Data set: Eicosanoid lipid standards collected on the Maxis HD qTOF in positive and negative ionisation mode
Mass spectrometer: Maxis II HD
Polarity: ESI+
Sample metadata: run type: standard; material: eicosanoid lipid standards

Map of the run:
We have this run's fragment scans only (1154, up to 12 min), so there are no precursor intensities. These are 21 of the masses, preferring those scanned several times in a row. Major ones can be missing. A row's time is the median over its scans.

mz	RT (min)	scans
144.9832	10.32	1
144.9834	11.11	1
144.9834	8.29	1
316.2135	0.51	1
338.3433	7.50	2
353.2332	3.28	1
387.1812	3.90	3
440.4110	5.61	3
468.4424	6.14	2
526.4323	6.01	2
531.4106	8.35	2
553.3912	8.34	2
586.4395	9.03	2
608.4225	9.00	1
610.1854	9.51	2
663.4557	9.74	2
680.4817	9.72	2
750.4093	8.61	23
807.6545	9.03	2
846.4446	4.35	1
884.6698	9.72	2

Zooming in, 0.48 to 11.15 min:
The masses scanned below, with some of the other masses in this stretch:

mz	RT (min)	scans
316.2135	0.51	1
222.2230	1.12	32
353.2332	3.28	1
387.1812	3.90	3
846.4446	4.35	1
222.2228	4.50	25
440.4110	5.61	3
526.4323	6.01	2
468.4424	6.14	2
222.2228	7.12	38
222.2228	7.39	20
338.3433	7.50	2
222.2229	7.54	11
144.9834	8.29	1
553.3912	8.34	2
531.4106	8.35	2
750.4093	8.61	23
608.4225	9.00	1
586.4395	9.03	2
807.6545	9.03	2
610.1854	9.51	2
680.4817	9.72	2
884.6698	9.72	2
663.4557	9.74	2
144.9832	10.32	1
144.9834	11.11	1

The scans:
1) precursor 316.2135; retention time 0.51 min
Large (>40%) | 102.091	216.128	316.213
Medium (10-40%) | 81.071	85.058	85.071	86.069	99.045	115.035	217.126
Best ion formula, uncertain: C16H30NO5+.

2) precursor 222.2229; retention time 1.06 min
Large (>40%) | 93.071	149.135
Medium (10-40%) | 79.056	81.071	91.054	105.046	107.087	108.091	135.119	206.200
The ion is C15H28N+. A better scan would help confirm this. Much of the strong signal is not assigned to this ion.

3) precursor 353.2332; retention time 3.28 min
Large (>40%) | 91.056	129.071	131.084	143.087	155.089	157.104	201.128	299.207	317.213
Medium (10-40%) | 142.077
Ion C20H33O5+, likely [M+H]+ of C20H32O5; structure open.

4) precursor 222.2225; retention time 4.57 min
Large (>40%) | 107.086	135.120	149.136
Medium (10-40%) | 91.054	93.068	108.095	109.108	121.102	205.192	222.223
The ion is C15H28N+. A better scan would help confirm this. Much of the strong signal is not assigned to this ion.

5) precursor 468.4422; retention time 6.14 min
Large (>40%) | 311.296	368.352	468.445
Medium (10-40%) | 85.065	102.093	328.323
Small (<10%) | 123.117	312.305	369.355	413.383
Tentatively CCCCCCCCCCCCCCCCCC(=O)OCCN1C(C)(C)CC(O)CC1(C)C or a related isomer (C29H57NO3, [M+H]+). Class: Fatty Acyls.
Assigned peaks:
368.352 C23H46NO2+
328.323 C20H42NO2+
311.296 C20H39O2+
123.117 C9H15+
102.093 C5H12NO+
85.065 C5H9O+

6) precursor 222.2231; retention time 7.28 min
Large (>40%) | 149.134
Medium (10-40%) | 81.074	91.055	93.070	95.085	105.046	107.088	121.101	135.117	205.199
Best ion formula, uncertain: C15H28N+. A better scan would help confirm this.
Assigned peaks:
149.134 C11H17+ loss of C4H11N
135.117 C10H15+ loss of C5H13N
121.101 C9H13+
107.088 C8H11+
95.085 C7H11+
93.070 C7H9+
91.055 C7H7+

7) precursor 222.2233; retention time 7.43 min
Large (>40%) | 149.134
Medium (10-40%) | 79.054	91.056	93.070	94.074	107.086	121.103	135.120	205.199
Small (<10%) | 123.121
The ion is C15H28N+.
Assigned peaks:
149.134 C11H17+ loss of C4H11N
121.103 C9H13+
107.086 C8H11+
93.070 C7H9+
91.056 C7H7+
79.054 C6H7+

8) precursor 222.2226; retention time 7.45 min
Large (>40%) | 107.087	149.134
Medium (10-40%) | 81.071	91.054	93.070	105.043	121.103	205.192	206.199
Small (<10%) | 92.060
The ion is C15H28N+.
Assigned peaks:
149.134 C11H17+ loss of C4H11N
121.103 C9H13+
107.087 C8H11+
93.070 C7H9+
91.054 C7H7+
81.071 C6H9+

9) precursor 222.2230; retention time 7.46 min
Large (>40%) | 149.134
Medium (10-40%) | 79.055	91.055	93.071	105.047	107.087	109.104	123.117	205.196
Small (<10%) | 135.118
The ion is C15H28N+.
Assigned peaks:
205.196 C15H25+ loss of NH3
149.134 C11H17+ loss of C4H11N
135.118 C10H15+ loss of C5H13N
123.117 C9H15+ loss of C6H13N
107.087 C8H11+
93.071 C7H9+
91.055 C7H7+
79.055 C6H7+

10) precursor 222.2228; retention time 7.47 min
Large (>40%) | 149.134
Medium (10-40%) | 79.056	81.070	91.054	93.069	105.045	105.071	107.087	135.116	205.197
The ion is C15H28N+.
Assigned peaks:
205.197 C15H25+ loss of NH3
149.134 C11H17+ loss of C4H11N
135.116 C10H15+ loss of C5H13N
107.087 C8H11+
105.071 C8H9+
93.069 C7H9+
91.054 C7H7+
81.070 C6H9+
79.056 C6H7+

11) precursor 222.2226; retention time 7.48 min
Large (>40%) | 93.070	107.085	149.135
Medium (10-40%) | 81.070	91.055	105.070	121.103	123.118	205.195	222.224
The ion is C15H28N+.
Assigned peaks:
222.224 C15H28N+ (precursor)
205.195 C15H25+ loss of NH3
149.135 C11H17+ loss of C4H11N
123.118 C9H15+ loss of C6H13N
121.103 C9H13+
107.085 C8H11+
105.070 C8H9+
93.070 C7H9+
91.055 C7H7+
81.070 C6H9+

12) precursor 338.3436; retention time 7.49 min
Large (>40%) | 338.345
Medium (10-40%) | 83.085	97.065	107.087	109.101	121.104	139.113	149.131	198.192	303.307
The ion is C22H44NO+.
Assigned peaks:
338.345 C22H44NO+ (precursor)
303.307 C22H39+ loss of H2O + NH3
139.113 C9H15O+
109.101 C8H13+
107.087 C8H11+
97.065 C6H9O+
83.085 C6H11+

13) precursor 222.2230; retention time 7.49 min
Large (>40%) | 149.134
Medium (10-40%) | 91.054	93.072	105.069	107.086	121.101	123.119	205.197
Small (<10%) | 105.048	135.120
The ion is C15H28N+.
Assigned peaks:
205.197 C15H25+ loss of NH3
149.134 C11H17+ loss of C4H11N
123.119 C9H15+ loss of C6H13N
121.101 C9H13+
107.086 C8H11+
105.069 C8H9+
93.072 C7H9+
91.054 C7H7+

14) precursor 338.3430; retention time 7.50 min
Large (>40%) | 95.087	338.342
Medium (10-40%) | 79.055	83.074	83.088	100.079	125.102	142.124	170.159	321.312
Best ion formula, uncertain: C22H44NO+.
Assigned peaks:
338.342 C22H44NO+ (precursor)
142.124 C8H16NO+
95.087 C7H11+
83.088 C6H11+
79.055 C6H7+

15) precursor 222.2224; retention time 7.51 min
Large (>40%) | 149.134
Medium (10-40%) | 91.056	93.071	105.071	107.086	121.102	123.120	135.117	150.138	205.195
The ion is C15H28N+.
Assigned peaks:
205.195 C15H25+ loss of NH3
149.134 C11H17+ loss of C4H11N
135.117 C10H15+ loss of C5H13N
121.102 C9H13+
107.086 C8H11+
105.071 C8H9+
93.071 C7H9+
91.056 C7H7+

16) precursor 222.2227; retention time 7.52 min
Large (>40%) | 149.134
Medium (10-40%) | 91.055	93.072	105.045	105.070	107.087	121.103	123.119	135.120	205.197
The ion is C15H28N+.
Assigned peaks:
205.197 C15H25+ loss of NH3
149.134 C11H17+ loss of C4H11N
123.119 C9H15+ loss of C6H13N
121.103 C9H13+
107.087 C8H11+
105.070 C8H9+
93.072 C7H9+
91.055 C7H7+

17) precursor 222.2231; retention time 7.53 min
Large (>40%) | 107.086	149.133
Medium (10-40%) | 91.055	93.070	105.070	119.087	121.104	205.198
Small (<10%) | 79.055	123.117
The ion is C15H28N+.
Assigned peaks:
205.198 C15H25+ loss of NH3
149.133 C11H17+ loss of C4H11N
123.117 C9H15+ loss of C6H13N
119.087 C9H11+
107.086 C8H11+
105.070 C8H9+
93.070 C7H9+
91.055 C7H7+
79.055 C6H7+

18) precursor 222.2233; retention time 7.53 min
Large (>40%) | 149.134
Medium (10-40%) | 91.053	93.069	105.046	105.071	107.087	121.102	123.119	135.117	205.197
The ion is C15H28N+.
Assigned peaks:
205.197 C15H25+ loss of NH3
149.134 C11H17+ loss of C4H11N
135.117 C10H15+ loss of C5H13N
121.102 C9H13+
107.087 C8H11+
105.071 C8H9+
93.069 C7H9+

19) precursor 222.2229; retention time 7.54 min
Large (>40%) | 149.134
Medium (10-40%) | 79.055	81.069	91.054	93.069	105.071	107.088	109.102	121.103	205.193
The ion is C15H28N+.
Assigned peaks:
149.134 C11H17+ loss of C4H11N
121.103 C9H13+
109.102 C8H13+
107.088 C8H11+
105.071 C8H9+
93.069 C7H9+
91.054 C7H7+
81.069 C6H9+
79.055 C6H7+

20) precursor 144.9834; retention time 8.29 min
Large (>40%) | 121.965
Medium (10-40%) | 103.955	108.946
The ion is C5H2N2NaS+. Much of the strong signal is not assigned to this ion.

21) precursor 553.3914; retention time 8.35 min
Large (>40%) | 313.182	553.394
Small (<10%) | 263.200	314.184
Ion C30H58NaO5S+, likely [M+Na]+ of C30H58O5S; structure open.
Chance of each structure for C30H58O5S [M+Na]+:
0.37 Didodecyl 3,3'-sulphinylbispropionate, CCCCCCCCCCCCOC(=O)CC[S+]([O-])CCC(=O)OCCCCCCCCCCCC
0.63 not listed

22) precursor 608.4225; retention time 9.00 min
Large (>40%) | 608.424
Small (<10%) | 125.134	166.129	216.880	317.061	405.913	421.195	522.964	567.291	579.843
Best ion formula, uncertain: C36H60NNaO3P+. This ion alone may not settle the call.

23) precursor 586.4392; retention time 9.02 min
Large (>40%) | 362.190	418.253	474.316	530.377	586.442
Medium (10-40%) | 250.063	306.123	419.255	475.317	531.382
Ion C36H61NO3P+, likely [M+H]+ of C36H60NO3P; structure open. Class: Benzene and substituted derivatives.
Chance of each structure for C36H60NO3P [M+H]+:
0.11 CCCCN(CCCC)P(=O)(Oc1ccc(C(C)(C)C)cc1C(C)(C)C)Oc1ccc(C(C)(C)C)cc1C(C)(C)C (in silico)
0.03 CC(C)(C)c1cc(C(C)(C)C)c(OP(N)(=O)Oc2c(C(C)(C)C)cc(C(C)(C)C)cc2C(C)(C)C)c(C(C)(C)C)c1 (in silico)
0.86 not listed
Assigned peaks:
586.442 C36H61NO3P+ (precursor)
530.377 C32H53NO3P+ loss of C4H8
474.316 C28H45NO3P+
418.253 C24H37NO3P+
362.190 C20H29NO3P+
250.063 C12H13NO3P+

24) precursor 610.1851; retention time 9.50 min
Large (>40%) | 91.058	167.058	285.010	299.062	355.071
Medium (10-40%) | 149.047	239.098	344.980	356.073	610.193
Reads as siloxane background ion.

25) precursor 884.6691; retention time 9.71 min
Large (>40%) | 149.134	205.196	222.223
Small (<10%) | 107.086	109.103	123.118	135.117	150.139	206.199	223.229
Small ions: 149.134 C11H17+, 123.118 C9H15+, 109.103 C8H13+.

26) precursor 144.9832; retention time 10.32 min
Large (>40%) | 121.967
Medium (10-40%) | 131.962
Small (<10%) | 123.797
Reads as inorganic or metal-containing ion. A better scan would help confirm this.

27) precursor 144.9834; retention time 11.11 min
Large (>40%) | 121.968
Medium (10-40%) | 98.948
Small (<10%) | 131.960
Reads as inorganic or metal-containing ion. A better scan would help confirm this.

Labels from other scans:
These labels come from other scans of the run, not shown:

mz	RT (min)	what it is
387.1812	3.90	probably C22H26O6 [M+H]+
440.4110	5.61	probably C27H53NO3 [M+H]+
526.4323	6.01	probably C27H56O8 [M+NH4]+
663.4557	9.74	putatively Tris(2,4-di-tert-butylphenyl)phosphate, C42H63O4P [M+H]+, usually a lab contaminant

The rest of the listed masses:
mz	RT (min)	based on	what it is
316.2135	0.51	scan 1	tentatively C16H30NO5+
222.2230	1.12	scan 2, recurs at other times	probably C15H28N+ (the spectrum may be mixed) (perhaps background, or a peak's tail)
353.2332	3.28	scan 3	probably C20H32O5 [M+H]+
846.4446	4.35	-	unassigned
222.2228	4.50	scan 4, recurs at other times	probably C15H28N+ (the spectrum may be mixed) (perhaps background, or a peak's tail)
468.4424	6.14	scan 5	tentatively CCCCCCCCCCCCCCCCCC(=O)OCCN1C(C)(C)CC(O)CC1(C)C or an isomer, C29H57NO3 [M+H]+, usually a lab contaminant
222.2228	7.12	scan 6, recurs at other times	tentatively C15H28N+ (perhaps background, or a peak's tail)
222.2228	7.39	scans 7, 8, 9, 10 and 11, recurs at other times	C15H28N+ (perhaps background, or a peak's tail)
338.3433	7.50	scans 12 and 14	C22H44NO+
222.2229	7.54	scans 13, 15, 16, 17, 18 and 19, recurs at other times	C15H28N+ (perhaps background, or a peak's tail)
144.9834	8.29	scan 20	probably C5H2N2NaS+ (the spectrum may be mixed)
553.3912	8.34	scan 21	probably C30H58O5S [M+Na]+
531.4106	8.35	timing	probably [M+H]+ of the molecule that gives 553.3912 (C30H58O5S)
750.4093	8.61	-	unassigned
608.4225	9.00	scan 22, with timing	probably [M+Na]+ of the molecule that gives 586.4395 (C36H60NO3P)
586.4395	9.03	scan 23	probably C36H60NO3P [M+H]+
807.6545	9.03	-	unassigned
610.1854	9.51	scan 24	probably a siloxane background ion
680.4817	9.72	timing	probably [M+NH4]+ of the molecule that gives 663.4557 (putatively Tris(2,4-di-tert-butylphenyl)phosphate), usually a lab contaminant
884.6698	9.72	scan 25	unassigned
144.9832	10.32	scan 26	probably an inorganic or metal-containing ion
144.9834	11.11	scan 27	probably an inorganic or metal-containing ion

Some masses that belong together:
- At 8.34 min, 2 masses probably come from one molecule, C30H58O5S: 553.3912 [M+Na]+ and 531.4106 [M+H]+.
- At 9.03 min, 2 masses probably come from one molecule, C36H60NO3P: 586.4395 [M+H]+ and 608.4225 [M+Na]+.
- At 9.74 min, 2 masses probably come from one molecule, putatively Tris(2,4-di-tert-butylphenyl)phosphate (C42H63O4P), usually a lab contaminant: 663.4557 [M+H]+ and 680.4817 [M+NH4]+.